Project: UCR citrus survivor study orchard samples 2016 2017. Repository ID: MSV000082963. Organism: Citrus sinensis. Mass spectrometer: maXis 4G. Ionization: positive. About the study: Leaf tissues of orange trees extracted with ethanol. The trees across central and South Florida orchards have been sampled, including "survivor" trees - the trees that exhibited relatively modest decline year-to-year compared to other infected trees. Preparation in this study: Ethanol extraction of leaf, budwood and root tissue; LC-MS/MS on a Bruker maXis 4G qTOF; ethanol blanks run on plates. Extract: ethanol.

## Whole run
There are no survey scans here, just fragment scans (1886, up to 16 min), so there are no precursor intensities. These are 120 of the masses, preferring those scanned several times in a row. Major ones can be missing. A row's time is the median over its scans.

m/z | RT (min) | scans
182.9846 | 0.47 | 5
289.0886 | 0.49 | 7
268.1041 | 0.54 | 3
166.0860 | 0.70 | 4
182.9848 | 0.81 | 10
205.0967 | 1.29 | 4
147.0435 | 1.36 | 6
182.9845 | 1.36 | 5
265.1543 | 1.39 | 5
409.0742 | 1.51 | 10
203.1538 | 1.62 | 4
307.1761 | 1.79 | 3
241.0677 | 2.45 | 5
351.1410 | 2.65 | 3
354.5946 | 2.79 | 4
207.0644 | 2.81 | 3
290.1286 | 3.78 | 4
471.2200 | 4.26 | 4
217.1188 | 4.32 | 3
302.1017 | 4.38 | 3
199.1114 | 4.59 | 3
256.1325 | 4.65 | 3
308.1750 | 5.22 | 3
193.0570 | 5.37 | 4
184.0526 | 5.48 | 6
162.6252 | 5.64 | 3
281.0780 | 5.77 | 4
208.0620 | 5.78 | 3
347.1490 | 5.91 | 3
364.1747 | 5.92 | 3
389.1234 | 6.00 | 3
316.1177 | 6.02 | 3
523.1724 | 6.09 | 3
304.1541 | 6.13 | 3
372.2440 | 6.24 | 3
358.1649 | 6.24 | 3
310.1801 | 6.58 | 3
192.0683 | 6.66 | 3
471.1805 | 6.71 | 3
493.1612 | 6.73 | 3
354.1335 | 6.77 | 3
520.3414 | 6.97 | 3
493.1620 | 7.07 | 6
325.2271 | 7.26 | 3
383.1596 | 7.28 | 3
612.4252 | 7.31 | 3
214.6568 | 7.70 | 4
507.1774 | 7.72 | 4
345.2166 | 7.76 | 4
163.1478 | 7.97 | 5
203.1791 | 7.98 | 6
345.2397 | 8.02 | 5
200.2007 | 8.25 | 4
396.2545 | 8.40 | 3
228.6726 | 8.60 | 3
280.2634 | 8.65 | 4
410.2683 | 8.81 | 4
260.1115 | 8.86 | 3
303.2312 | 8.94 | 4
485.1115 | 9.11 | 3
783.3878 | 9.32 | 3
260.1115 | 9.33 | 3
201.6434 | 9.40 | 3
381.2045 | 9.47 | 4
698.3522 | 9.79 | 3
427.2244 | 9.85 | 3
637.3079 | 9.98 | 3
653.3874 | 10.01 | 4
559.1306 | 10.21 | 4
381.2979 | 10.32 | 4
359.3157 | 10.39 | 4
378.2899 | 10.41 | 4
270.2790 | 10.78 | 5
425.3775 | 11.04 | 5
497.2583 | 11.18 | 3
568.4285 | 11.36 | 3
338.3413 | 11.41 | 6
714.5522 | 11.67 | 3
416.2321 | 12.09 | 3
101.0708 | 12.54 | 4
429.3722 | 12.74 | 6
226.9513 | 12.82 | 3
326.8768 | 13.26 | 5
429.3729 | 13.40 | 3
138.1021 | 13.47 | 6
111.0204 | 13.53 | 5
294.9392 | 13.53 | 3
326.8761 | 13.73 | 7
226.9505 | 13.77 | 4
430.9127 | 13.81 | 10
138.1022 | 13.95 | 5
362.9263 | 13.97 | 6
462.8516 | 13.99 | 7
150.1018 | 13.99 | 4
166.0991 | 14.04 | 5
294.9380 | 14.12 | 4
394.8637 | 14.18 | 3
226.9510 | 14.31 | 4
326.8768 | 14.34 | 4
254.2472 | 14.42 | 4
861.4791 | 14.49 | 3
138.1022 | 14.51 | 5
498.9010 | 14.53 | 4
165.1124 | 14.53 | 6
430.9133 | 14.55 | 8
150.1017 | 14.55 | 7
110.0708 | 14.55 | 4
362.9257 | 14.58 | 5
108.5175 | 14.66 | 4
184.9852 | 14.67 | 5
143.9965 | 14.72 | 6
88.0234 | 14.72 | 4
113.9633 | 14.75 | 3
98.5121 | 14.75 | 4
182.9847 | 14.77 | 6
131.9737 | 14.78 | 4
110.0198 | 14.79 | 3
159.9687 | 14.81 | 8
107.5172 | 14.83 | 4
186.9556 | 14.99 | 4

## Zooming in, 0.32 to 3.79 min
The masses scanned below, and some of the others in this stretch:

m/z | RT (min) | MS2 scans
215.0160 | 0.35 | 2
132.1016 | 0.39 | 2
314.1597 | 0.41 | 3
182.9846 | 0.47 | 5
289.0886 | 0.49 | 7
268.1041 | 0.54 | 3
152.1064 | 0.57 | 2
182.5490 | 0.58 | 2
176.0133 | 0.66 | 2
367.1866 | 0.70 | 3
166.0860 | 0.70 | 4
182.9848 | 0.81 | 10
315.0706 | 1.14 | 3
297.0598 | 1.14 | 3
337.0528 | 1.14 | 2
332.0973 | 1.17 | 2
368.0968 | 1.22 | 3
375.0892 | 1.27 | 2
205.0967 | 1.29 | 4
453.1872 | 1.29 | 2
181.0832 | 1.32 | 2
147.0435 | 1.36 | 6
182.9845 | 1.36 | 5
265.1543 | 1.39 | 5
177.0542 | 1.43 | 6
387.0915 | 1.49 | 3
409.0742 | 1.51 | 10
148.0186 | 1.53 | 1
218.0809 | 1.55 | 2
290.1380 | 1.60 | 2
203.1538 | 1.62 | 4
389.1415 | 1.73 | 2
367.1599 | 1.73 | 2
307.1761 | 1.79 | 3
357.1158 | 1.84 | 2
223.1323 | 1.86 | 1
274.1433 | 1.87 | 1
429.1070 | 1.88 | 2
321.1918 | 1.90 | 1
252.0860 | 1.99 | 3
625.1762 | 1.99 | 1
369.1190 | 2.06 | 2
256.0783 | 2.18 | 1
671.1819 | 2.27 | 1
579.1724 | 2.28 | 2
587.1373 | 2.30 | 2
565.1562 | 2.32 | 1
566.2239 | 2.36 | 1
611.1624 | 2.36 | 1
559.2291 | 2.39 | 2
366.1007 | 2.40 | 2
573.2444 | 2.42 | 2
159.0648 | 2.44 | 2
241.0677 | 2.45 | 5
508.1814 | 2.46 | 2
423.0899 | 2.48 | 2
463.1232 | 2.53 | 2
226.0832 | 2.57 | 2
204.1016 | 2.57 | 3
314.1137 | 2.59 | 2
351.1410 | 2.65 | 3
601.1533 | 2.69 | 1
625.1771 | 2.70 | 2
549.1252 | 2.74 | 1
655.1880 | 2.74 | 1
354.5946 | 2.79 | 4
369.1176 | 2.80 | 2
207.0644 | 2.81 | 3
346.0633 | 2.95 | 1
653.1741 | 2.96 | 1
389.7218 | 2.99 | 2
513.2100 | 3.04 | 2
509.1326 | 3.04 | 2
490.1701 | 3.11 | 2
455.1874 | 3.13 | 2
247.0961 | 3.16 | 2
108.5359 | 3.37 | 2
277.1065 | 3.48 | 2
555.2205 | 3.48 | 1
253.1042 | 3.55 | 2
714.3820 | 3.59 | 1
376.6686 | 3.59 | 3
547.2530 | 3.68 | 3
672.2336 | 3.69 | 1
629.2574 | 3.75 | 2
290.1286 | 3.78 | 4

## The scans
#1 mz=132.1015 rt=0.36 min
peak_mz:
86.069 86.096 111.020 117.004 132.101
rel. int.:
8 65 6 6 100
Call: Likely formula C6H13NO2 ([M+H]+, ion C6H14NO2+). Class: Carboxylic acids and derivatives.
Assigned peaks:
132.101 = C6H14NO2+ (precursor)
86.096 = C5H12N+ (CH2O2 lost)

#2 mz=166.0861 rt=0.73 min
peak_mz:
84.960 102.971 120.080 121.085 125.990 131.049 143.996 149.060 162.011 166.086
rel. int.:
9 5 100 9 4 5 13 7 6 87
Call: [M+H]+ of C9H11NO2: Phenylalanine, NC(Cc1ccccc1)C(=O)O. Class: Carboxylic acids and derivatives.
Ranked candidates for C9H11NO2 [M+H]+:
Phenylalanine, NC(Cc1ccccc1)C(=O)O: 97%
not listed: 3%
Assigned peaks:
166.086 = C9H12NO2+ (precursor)
149.060 = C9H9O2+ (NH3 lost)
131.049 = C9H7O+ (H2O + NH3 lost)
120.080 = C8H10N+ phenylalanine immonium

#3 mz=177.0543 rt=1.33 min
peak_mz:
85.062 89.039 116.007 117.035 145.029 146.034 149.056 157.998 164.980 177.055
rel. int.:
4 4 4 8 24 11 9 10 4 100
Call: Likely formula C10H8O3 ([M+H]+, ion C10H9O3+).

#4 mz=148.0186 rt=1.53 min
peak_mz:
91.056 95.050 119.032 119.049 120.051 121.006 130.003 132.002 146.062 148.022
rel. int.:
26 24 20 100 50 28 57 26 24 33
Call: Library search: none. No formula scored well. Neutral losses: HCN to 121.006.

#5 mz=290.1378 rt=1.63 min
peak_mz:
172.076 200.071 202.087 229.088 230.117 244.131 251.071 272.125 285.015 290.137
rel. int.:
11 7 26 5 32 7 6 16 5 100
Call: Likely formula C16H19NO4 ([M+H]+, ion C16H20NO4+). Class: Quinolines and derivatives.
Assigned peaks:
290.137 = C16H20NO4+ (precursor)
244.131 = C15H18NO2+ (CH2O2 lost)
230.117 = C14H16NO2+ (C2H4O2 lost)
202.087 = C12H12NO2+ (C4H8O2 lost)
200.071 = C12H10NO2+ (C4H10O2 lost)
172.076 = C11H10NO+

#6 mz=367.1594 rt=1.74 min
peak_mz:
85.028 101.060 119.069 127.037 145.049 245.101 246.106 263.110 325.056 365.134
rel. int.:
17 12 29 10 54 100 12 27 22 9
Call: Likely formula C15H26O10 ([M+H]+, ion C15H27O10+). Class: Saccharolipids.
Assigned peaks:
245.101 = C11H17O6+
145.049 = C6H9O4+
119.069 = C5H11O3+
101.060 = C5H9O2+
85.028 = C4H5O2+

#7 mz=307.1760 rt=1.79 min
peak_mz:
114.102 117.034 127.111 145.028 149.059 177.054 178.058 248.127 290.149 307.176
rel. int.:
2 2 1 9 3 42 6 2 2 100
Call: C15H22N4O3, [M+H]+: Feruloyl agmatine or an isomer (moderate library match). COc1cc(C=CC(=O)NCCCCN=C(N)N)ccc1O. Compound class: Phenylpropanoids and polyketides > Cinnamic acids and derivatives.
Assigned peaks:
307.176 = C15H23N4O3+ (precursor)
290.149 = C15H20N3O3+ (NH3 lost)
248.127 = C14H18NO3+ (CH5N3 lost)
177.054 = C10H9O3+
149.059 = C9H9O2+
145.028 = C9H5O2+
114.102 = C5H12N3+

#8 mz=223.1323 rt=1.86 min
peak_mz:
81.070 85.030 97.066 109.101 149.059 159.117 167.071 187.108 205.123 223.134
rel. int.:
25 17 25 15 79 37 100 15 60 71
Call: Composition C13H19O3+; not identified further.
Assigned peaks:
223.134 = C13H19O3+ (precursor)
205.123 = C13H17O2+ (H2O lost)
167.071 = C9H11O3+ (C4H8 lost)
159.117 = C12H15+ (CH2O2 + H2O lost)
149.059 = C9H9O2+ (C4H10O lost)
109.101 = C8H13+
81.070 = C6H9+

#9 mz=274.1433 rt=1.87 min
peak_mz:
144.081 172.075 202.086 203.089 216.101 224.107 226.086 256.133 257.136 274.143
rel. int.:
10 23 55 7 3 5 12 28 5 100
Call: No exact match. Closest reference: Ribalinine, Cn1c2c(c(=O)c3ccccc31)CC(O)C(C)(C)O2 ([M+H]+ 260.1281), shifted by +14.0157 (+CH2). (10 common, 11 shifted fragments) That gives C16H19NO3 ([M+H]+). The link is tentative.
Assigned peaks:
274.143 = C16H20NO3+ (precursor)
256.133 = C16H18NO2+ (H2O lost)
226.086 = C14H12NO2+
224.107 = C15H14NO+
216.101 = C13H14NO2+ (C3H6O lost)
202.086 = C12H12NO2+ (C4H8O lost)
172.075 = C11H10NO+

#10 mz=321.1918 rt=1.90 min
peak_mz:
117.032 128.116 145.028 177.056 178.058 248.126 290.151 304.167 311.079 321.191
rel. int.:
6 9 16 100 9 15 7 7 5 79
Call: Likely formula C16H24N4O3 ([M+H]+, ion C16H25N4O3+). Class: Cinnamic acids and derivatives.
Ranked candidates for C16H24N4O3 [M+H]+:
CN=C(N)NCCCCNC(=O)C=Cc1ccc(O)c(OC)c1 (in silico): 20%
not listed: 80%
Assigned peaks:
321.191 = C16H25N4O3+ (precursor)
304.167 = C16H22N3O3+ (NH3 lost)
248.126 = C12H16N4O2+•
177.056 = C13H7N+•
145.028 = C9H5O2+

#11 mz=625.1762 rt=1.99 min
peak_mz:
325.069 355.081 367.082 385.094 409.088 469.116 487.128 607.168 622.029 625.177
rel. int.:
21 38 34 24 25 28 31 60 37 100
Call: Composition C28H33O16+; not identified further.
Assigned peaks:
625.177 = C28H33O16+ (precursor)
607.168 = C28H31O15+ (H2O lost)
487.128 = C17H27O16+
469.116 = C17H25O15+
385.094 = C13H21O13+
367.082 = C20H15O7+
355.081 = C19H15O7+
325.069 = C18H13O6+

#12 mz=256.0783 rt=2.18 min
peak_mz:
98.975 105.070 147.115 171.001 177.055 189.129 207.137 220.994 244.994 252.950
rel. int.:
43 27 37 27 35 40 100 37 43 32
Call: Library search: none. No formula scored well. Small ions: 105.070 C8H9+.

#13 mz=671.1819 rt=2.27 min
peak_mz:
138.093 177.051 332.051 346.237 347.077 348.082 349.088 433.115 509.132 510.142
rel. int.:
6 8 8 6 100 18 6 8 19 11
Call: Likely formula C29H34O18 ([M+H]+, ion C29H35O18+). Class: Flavonoids.
Assigned peaks:
433.115 = C21H21O10+
347.077 = C17H15O8+

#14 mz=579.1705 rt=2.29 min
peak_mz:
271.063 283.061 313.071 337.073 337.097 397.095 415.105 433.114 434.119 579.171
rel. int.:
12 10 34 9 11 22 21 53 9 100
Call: [M+H]+ of C27H30O14: Vitexin-2''-O-rhamnoside, CC1OC(OC2C(c3c(O)cc(O)c4c(=O)cc(-c5ccc(O)cc5)oc34)OC(CO)C(O)C2O)C(O)C(O)C1O, or an isomer much like it.
Ranked candidates for C27H30O14 [M+H]+:
Vitexin-2''-O-rhamnoside, CC1OC(OC2C(c3c(O)cc(O)c4c(=O)cc(-c5ccc(O)cc5)oc34)OC(CO)C(O)C2O)C(O)C(O)C1O: 44%
CC1OC(Oc2ccccc2-c2cc(=O)c3c(O)cc(O)c(C4OC(CO)C(O)C(O)C4O)c3o2)C(O)C(O)C1O: 4%
not listed: 52%
Assigned peaks:
579.171 = C27H31O14+ (precursor)
433.114 = C21H21O10+
415.105 = C14H23O14+
397.095 = C14H21O13+
337.097 = C9H21O13+
337.073 = C12H17O11+
313.071 = C17H13O6+
283.061 = C16H11O5+

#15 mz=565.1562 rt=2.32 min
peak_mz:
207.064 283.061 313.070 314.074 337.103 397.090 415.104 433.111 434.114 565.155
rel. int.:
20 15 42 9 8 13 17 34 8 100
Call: Composition C26H29O14+; not identified further.
Assigned peaks:
565.155 = C26H29O14+ (precursor)
433.111 = C21H21O10+
415.104 = C14H23O14+
397.090 = C21H17O8+
313.070 = C17H13O6+
283.061 = C16H11O5+
207.064 = C11H11O4+

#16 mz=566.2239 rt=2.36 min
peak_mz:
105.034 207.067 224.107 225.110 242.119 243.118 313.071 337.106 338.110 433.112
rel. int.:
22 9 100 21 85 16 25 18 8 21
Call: Likely formula C27H35NO12 ([M+H]+, ion C27H36NO12+). This scan alone may not settle the call.
Assigned peaks:
433.112 = C21H21O10+
313.071 = C17H13O6+
243.118 = C19H15+
224.107 = C15H14NO+
105.034 = C7H5O+

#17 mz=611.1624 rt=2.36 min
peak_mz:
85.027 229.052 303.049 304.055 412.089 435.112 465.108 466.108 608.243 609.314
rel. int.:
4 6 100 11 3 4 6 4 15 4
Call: Composition C27H31O16+; not identified further. Class: Flavonoids.
Assigned peaks:
304.055 = C15H12O7+•
303.049 = C15H11O7+
85.027 = C4H5O2+

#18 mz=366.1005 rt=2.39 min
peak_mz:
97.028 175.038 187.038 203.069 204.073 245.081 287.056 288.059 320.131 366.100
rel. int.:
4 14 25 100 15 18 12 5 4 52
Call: Composition C17H20NO6S+; not identified further. Class: Coumarins and derivatives.
Assigned peaks:
366.100 = C17H20NO6S+ (precursor)
287.056 = C12H15O6S+ (C5H5N lost)
245.081 = C14H13O4+
203.069 = C12H11O3+
187.038 = C11H7O3+
175.038 = C10H7O3+
97.028 = C5H5O2+

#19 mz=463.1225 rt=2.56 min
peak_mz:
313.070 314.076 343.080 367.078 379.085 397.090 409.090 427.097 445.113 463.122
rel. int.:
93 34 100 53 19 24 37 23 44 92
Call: Composition C22H23O11+; not identified further. Class: Flavonoids.
Assigned peaks:
463.122 = C22H23O11+ (precursor)
445.113 = C22H21O10+ (H2O lost)
409.090 = C22H17O8+ (3 H2O lost)
397.090 = C21H17O8+
343.080 = C18H15O7+
313.070 = C17H13O6+

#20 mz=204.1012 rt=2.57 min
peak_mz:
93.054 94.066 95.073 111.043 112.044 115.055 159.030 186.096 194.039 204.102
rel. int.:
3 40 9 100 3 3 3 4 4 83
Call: Composition C12H14NO2+; not identified further. This scan alone may not settle the call.
Assigned peaks:
204.102 = C12H14NO2+ (precursor)
111.043 = C6H7O2+ (C6H7N lost)

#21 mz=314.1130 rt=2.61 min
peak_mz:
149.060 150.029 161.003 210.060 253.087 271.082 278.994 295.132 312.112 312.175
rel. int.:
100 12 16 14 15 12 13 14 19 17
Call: Ion formula probably C16H16N3O4+.

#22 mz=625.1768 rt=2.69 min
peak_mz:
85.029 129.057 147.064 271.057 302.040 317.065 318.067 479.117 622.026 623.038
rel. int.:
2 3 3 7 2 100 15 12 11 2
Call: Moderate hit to isorhamnetin-3-O-rutinoside, COc1cc(-c2oc3cc(O)cc(O)c3c(=O)c2OC2OC(COC3OC(C)C(O)C(O)C3O)C(O)C(O)C2O)ccc1O; C28H32O16 as [M+H]+. The formula is firmer than the structure. Could also be Isorhamnetin 3-O-neohesperidoside (COc1cc(-c2oc3cc(O)cc(O)c3c(=O)c2OC2OC(CO)C(O)C(O)C2OC2OC(C)C(O)C(O)C2O)ccc1O).
Assigned peaks:
479.117 = C22H23O12+
317.065 = C16H13O7+
147.064 = C6H11O4+
85.029 = C4H5O2+

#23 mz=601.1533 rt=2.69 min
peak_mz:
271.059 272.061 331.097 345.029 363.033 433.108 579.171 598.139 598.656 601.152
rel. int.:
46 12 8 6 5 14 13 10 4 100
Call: Likely formula C27H30O14 ([M+Na]+, ion C27H30NaO14+).
Ranked candidates for C27H30O14 [M+Na]+:
CC1OC(OCC2OC(Oc3ccc(-c4coc5cc(O)cc(O)c5c4=O)cc3)C(O)C(O)C2O)C(O)C(O)C1O: 6%
CC1OC(OC2C(Oc3ccc(-c4coc5cc(O)cc(O)c5c4=O)cc3)OC(CO)C(O)C2O)C(O)C(O)C1O: 5%
not listed: 89%
Assigned peaks:
601.152 = C27H30NaO14+ (precursor)
433.108 = C19H22NaO10+
271.059 = C15H11O5+

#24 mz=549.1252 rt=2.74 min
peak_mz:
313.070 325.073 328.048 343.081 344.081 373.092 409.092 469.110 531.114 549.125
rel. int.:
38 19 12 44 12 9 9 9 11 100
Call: Likely formula C25H24O14 ([M+H]+, ion C25H25O14+).
Assigned peaks:
549.125 = C25H25O14+ (precursor)
531.114 = C25H23O13+ (H2O lost)
469.110 = C24H21O10+ (CH4O4 lost)
409.092 = C22H17O8+
373.092 = C19H17O8+
343.081 = C18H15O7+
313.070 = C17H13O6+

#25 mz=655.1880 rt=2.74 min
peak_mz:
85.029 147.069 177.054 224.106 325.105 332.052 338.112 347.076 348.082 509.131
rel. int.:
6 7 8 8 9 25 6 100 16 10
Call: Composition C29H35O17+; not identified further. Class: Flavonoids.
Assigned peaks:
509.131 = C23H25O13+
347.076 = C17H15O8+
332.052 = C16H12O8+•
325.105 = C19H17O5+
177.054 = C10H9O3+
85.029 = C4H5O2+

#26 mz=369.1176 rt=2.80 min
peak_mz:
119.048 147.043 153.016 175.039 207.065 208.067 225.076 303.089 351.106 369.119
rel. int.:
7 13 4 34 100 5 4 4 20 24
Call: Composition C17H21O9+; not identified further. Class: Cinnamic acids and derivatives.
Assigned peaks:
369.119 = C17H21O9+ (precursor)
351.106 = C17H19O8+ (H2O lost)
225.076 = C11H13O5+
207.065 = C11H11O4+
175.039 = C10H7O3+
147.043 = C9H7O2+

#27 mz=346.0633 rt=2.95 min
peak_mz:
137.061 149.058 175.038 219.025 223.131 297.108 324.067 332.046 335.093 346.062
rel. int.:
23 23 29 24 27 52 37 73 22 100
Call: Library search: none. No formula scored well.

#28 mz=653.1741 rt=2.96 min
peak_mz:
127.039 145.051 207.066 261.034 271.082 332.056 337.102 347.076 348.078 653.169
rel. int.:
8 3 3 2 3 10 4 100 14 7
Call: Composition C29H33O17+; not identified further.
Assigned peaks:
653.169 = C29H33O17+ (precursor)
347.076 = C17H15O8+
127.039 = C6H7O3+

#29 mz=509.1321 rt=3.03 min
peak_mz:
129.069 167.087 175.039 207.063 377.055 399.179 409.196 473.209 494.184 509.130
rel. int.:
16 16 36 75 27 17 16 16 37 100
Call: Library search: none. No formula scored well. Small ions: 129.069 C10H9+.

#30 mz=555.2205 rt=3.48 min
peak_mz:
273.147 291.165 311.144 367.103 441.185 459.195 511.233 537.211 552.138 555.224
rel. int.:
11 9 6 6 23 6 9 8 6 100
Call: Level 4: C24H28FN10O5+.
Assigned peaks:
555.224 = C24H28FN10O5+ (precursor)
537.211 = C24H26FN10O4+ (H2O lost)
511.233 = C23H28FN10O3+ (CO2 lost)
459.195 = C19H25N9O5+•
441.185 = C21H25N6O5+

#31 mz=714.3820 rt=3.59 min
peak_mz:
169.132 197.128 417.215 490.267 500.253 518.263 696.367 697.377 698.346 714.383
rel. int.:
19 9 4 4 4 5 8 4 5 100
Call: Likely formula C35H51N7O9 ([M+H]+, ion C35H52N7O9+).
Ranked candidates for C35H51N7O9 [M+H]+:
CC(C)C1NC(=O)C2CCCN2C(=O)C(C(C)C)NC(=O)C2CCCN2C(=O)C(C(C)O)NC(=O)CNC(=O)C(Cc2ccc(O)cc2)NC1=O (in silico): 21%
not listed: 79%
Assigned peaks:
714.383 = C35H52N7O9+ (precursor)
698.346 = C34H48N7O9+ (CH4 lost)
697.377 = C35H51N7O8+•
696.367 = C35H50N7O8+ (H2O lost)
518.263 = C30H36N3O5+
417.215 = C26H29N2O3+
197.128 = C10H17N2O2+
169.132 = C9H17N2O+

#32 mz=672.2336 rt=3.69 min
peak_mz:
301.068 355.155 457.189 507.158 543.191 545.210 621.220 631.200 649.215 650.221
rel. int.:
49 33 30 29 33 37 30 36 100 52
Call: Ion formula probably C26H42NO19+.

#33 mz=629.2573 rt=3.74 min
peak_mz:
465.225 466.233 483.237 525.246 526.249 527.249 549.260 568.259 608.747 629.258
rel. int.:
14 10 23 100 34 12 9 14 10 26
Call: Ion formula probably C31H42NaO12+.
Assigned peaks:
629.258 = C31H42NaO12+ (precursor)
568.259 = C30H41NaO9+•

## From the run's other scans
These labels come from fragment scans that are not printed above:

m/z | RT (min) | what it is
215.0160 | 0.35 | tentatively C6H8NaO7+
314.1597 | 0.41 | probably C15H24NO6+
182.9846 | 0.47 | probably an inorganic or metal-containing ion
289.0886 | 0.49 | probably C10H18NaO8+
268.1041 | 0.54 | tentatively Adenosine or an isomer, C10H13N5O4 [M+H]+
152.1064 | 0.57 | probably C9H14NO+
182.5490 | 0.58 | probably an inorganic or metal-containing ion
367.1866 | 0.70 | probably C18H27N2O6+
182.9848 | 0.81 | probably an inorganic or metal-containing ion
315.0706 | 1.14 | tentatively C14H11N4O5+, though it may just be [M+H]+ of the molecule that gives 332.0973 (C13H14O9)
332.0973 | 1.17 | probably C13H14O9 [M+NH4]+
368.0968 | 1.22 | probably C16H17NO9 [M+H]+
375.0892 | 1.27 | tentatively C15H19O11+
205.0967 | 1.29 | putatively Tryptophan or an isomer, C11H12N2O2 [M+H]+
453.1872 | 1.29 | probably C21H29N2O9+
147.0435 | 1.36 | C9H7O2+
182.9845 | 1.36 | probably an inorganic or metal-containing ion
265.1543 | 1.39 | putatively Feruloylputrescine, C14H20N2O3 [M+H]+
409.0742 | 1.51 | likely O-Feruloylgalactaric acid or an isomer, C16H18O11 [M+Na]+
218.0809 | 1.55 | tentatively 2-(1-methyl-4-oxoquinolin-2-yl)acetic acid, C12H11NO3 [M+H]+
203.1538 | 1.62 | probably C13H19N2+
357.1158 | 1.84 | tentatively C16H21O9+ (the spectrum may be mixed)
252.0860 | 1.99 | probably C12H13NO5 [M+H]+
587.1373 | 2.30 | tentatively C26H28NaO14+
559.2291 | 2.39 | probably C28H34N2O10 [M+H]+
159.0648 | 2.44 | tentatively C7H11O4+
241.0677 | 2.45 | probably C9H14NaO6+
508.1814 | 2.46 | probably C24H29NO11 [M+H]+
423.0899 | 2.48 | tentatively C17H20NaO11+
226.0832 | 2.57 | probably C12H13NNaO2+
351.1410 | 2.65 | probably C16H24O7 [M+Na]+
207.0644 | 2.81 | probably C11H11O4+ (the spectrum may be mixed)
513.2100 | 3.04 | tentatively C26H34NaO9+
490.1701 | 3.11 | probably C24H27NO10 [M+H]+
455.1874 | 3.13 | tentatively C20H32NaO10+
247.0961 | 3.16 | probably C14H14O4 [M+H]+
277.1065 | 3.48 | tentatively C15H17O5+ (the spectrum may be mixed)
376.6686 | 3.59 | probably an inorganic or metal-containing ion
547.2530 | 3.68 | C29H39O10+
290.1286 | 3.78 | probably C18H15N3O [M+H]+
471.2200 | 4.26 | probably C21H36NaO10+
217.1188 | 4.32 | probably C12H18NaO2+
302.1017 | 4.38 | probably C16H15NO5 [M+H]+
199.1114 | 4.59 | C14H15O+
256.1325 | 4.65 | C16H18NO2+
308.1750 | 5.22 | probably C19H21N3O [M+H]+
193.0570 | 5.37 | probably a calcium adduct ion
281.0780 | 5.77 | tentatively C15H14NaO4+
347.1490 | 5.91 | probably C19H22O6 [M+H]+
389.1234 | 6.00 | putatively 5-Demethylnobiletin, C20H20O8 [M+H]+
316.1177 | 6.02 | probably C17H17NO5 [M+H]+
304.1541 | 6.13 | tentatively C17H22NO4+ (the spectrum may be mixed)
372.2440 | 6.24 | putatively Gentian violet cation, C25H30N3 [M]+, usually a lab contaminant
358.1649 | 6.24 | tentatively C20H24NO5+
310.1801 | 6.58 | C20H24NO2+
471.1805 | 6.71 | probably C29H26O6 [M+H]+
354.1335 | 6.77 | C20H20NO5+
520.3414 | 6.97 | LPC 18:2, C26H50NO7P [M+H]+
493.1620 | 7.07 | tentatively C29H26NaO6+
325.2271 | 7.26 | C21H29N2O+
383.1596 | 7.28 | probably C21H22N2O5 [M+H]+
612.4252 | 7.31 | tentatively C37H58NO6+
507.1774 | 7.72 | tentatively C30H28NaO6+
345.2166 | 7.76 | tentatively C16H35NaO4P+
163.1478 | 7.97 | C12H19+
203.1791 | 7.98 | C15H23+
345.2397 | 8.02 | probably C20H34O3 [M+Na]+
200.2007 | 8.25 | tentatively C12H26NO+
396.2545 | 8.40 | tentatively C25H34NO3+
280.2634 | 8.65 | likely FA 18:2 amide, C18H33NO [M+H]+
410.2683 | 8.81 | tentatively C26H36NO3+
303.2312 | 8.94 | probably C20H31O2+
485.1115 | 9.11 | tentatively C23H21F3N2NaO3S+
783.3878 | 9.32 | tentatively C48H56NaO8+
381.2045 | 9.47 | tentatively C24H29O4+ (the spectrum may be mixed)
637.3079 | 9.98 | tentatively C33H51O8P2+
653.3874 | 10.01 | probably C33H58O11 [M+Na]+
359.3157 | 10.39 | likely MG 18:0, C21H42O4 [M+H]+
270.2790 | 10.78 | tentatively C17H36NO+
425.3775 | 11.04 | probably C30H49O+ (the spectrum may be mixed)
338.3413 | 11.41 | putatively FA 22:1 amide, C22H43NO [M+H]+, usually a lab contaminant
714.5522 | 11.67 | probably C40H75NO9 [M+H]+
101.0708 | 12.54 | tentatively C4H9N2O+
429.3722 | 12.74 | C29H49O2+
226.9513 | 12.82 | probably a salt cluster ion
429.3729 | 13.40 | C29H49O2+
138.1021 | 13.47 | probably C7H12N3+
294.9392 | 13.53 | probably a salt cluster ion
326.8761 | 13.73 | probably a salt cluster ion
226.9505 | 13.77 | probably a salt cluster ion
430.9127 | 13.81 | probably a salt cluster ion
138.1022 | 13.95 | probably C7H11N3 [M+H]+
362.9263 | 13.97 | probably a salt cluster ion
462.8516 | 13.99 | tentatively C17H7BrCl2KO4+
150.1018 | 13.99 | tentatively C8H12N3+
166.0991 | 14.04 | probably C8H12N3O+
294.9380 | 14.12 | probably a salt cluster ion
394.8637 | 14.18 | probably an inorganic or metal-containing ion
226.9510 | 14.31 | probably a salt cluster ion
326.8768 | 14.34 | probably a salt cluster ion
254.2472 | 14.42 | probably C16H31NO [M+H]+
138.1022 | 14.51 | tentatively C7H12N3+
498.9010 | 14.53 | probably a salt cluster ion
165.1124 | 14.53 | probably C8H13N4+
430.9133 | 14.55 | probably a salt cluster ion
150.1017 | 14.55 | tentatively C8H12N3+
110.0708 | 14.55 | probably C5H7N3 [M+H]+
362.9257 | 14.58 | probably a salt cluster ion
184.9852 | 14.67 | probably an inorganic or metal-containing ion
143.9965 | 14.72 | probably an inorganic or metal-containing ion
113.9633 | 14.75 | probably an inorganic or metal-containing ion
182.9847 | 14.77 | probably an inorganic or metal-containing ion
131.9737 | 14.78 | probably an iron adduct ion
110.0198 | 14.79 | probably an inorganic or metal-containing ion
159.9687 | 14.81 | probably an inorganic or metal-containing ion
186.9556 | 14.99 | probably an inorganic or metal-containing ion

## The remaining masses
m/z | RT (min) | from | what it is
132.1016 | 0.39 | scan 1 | probably C6H13NO2 [M+H]+
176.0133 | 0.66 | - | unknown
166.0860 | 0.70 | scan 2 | Phenylalanine, C9H11NO2 [M+H]+
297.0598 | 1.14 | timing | probably [M+H-H2O]+ of the molecule that gives 332.0973 (C13H14O9)
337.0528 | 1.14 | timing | probably [M+Na]+ of the molecule that gives 332.0973 (C13H14O9)
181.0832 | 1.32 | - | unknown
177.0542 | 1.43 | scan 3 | probably C10H8O3 [M+H]+
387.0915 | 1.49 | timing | probably [M+H]+ of the molecule that gives 409.0742 (likely O-Feruloylgalactaric acid or an isomer)
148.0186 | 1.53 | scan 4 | unknown
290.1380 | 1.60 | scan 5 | probably C16H19NO4 [M+H]+
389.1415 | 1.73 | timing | probably [M+Na]+ of the molecule that gives 367.1599 (C15H26O10)
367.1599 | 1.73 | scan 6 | probably C15H26O10 [M+H]+
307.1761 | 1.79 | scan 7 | tentatively Feruloyl agmatine or an isomer, C15H22N4O3 [M+H]+
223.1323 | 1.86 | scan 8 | C13H19O3+
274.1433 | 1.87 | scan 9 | probably C16H19NO3 [M+H]+
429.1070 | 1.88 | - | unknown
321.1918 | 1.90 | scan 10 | probably C16H24N4O3 [M+H]+
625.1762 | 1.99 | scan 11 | C28H33O16+
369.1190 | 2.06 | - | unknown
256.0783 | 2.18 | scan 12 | unknown
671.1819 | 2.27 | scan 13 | probably C29H34O18 [M+H]+
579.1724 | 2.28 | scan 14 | Vitexin-2''-O-rhamnoside or an isomer, C27H30O14 [M+H]+
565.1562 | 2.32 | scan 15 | C26H29O14+
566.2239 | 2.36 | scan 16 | probably C27H35NO12 [M+H]+
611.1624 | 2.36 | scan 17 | C27H31O16+
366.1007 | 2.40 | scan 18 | C17H20NO6S+
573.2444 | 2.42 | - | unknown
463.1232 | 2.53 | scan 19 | C22H23O11+
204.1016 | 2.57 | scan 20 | probably C12H14NO2+
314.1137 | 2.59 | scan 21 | tentatively C16H16N3O4+
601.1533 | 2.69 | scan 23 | probably C27H30O14 [M+Na]+
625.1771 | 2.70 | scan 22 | tentatively isorhamnetin-3-O-rutinoside or an isomer, C28H32O16 [M+H]+
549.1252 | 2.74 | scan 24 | probably C25H24O14 [M+H]+
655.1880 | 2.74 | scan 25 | C29H35O17+
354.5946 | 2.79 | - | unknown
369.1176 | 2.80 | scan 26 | C17H21O9+
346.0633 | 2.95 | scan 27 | unknown
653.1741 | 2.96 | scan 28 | C29H33O17+
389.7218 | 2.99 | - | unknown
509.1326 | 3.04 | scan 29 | unknown
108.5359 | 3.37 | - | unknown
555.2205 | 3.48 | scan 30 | C24H28FN10O5+
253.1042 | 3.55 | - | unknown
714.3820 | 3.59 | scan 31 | probably C35H51N7O9 [M+H]+
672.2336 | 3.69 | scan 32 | tentatively C26H42NO19+
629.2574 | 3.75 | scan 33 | tentatively C31H42NaO12+
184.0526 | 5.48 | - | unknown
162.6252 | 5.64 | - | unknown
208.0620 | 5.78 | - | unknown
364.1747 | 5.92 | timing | probably [M+NH4]+ of the molecule that gives 347.1490 (C19H22O6)
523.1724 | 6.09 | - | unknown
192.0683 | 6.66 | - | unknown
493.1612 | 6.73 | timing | probably [M+Na]+ of the molecule that gives 471.1805 (C29H26O6)
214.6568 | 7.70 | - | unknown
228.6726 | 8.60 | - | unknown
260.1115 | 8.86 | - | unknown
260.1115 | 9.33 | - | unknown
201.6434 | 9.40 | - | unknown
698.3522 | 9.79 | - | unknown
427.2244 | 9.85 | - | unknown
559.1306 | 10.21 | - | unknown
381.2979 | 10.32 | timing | probably [M+Na]+ of the molecule that gives 359.3157 (likely MG 18:0)
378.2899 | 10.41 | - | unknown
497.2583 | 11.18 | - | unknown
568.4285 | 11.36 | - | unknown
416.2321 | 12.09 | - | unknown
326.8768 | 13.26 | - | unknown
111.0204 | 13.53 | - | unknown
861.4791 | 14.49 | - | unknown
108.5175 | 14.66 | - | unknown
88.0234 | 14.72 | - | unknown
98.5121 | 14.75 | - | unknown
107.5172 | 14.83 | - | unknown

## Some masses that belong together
- At 1.17 min, 3 masses probably come from one molecule, C13H14O9: 332.0973 [M+NH4]+, 337.0528 [M+Na]+ and 297.0598 [M+H-H2O]+.
- At 1.51 min, 2 masses probably come from one molecule, likely O-Feruloylgalactaric acid or an isomer (C16H18O11): 409.0742 [M+Na]+ and 387.0915 [M+H]+.
- At 1.73 min, 2 masses probably come from one molecule, C15H26O10: 367.1599 [M+H]+ and 389.1415 [M+Na]+.
- At 5.91 min, 2 masses probably come from one molecule, C19H22O6: 347.1490 [M+H]+ and 364.1747 [M+NH4]+.
- At 6.71 min, 2 masses probably come from one molecule, C29H26O6: 471.1805 [M+H]+ and 493.1612 [M+Na]+.
- At 10.39 min, 2 masses probably come from one molecule, likely MG 18:0 (C21H42O4): 359.3157 [M+H]+ and 381.2979 [M+Na]+.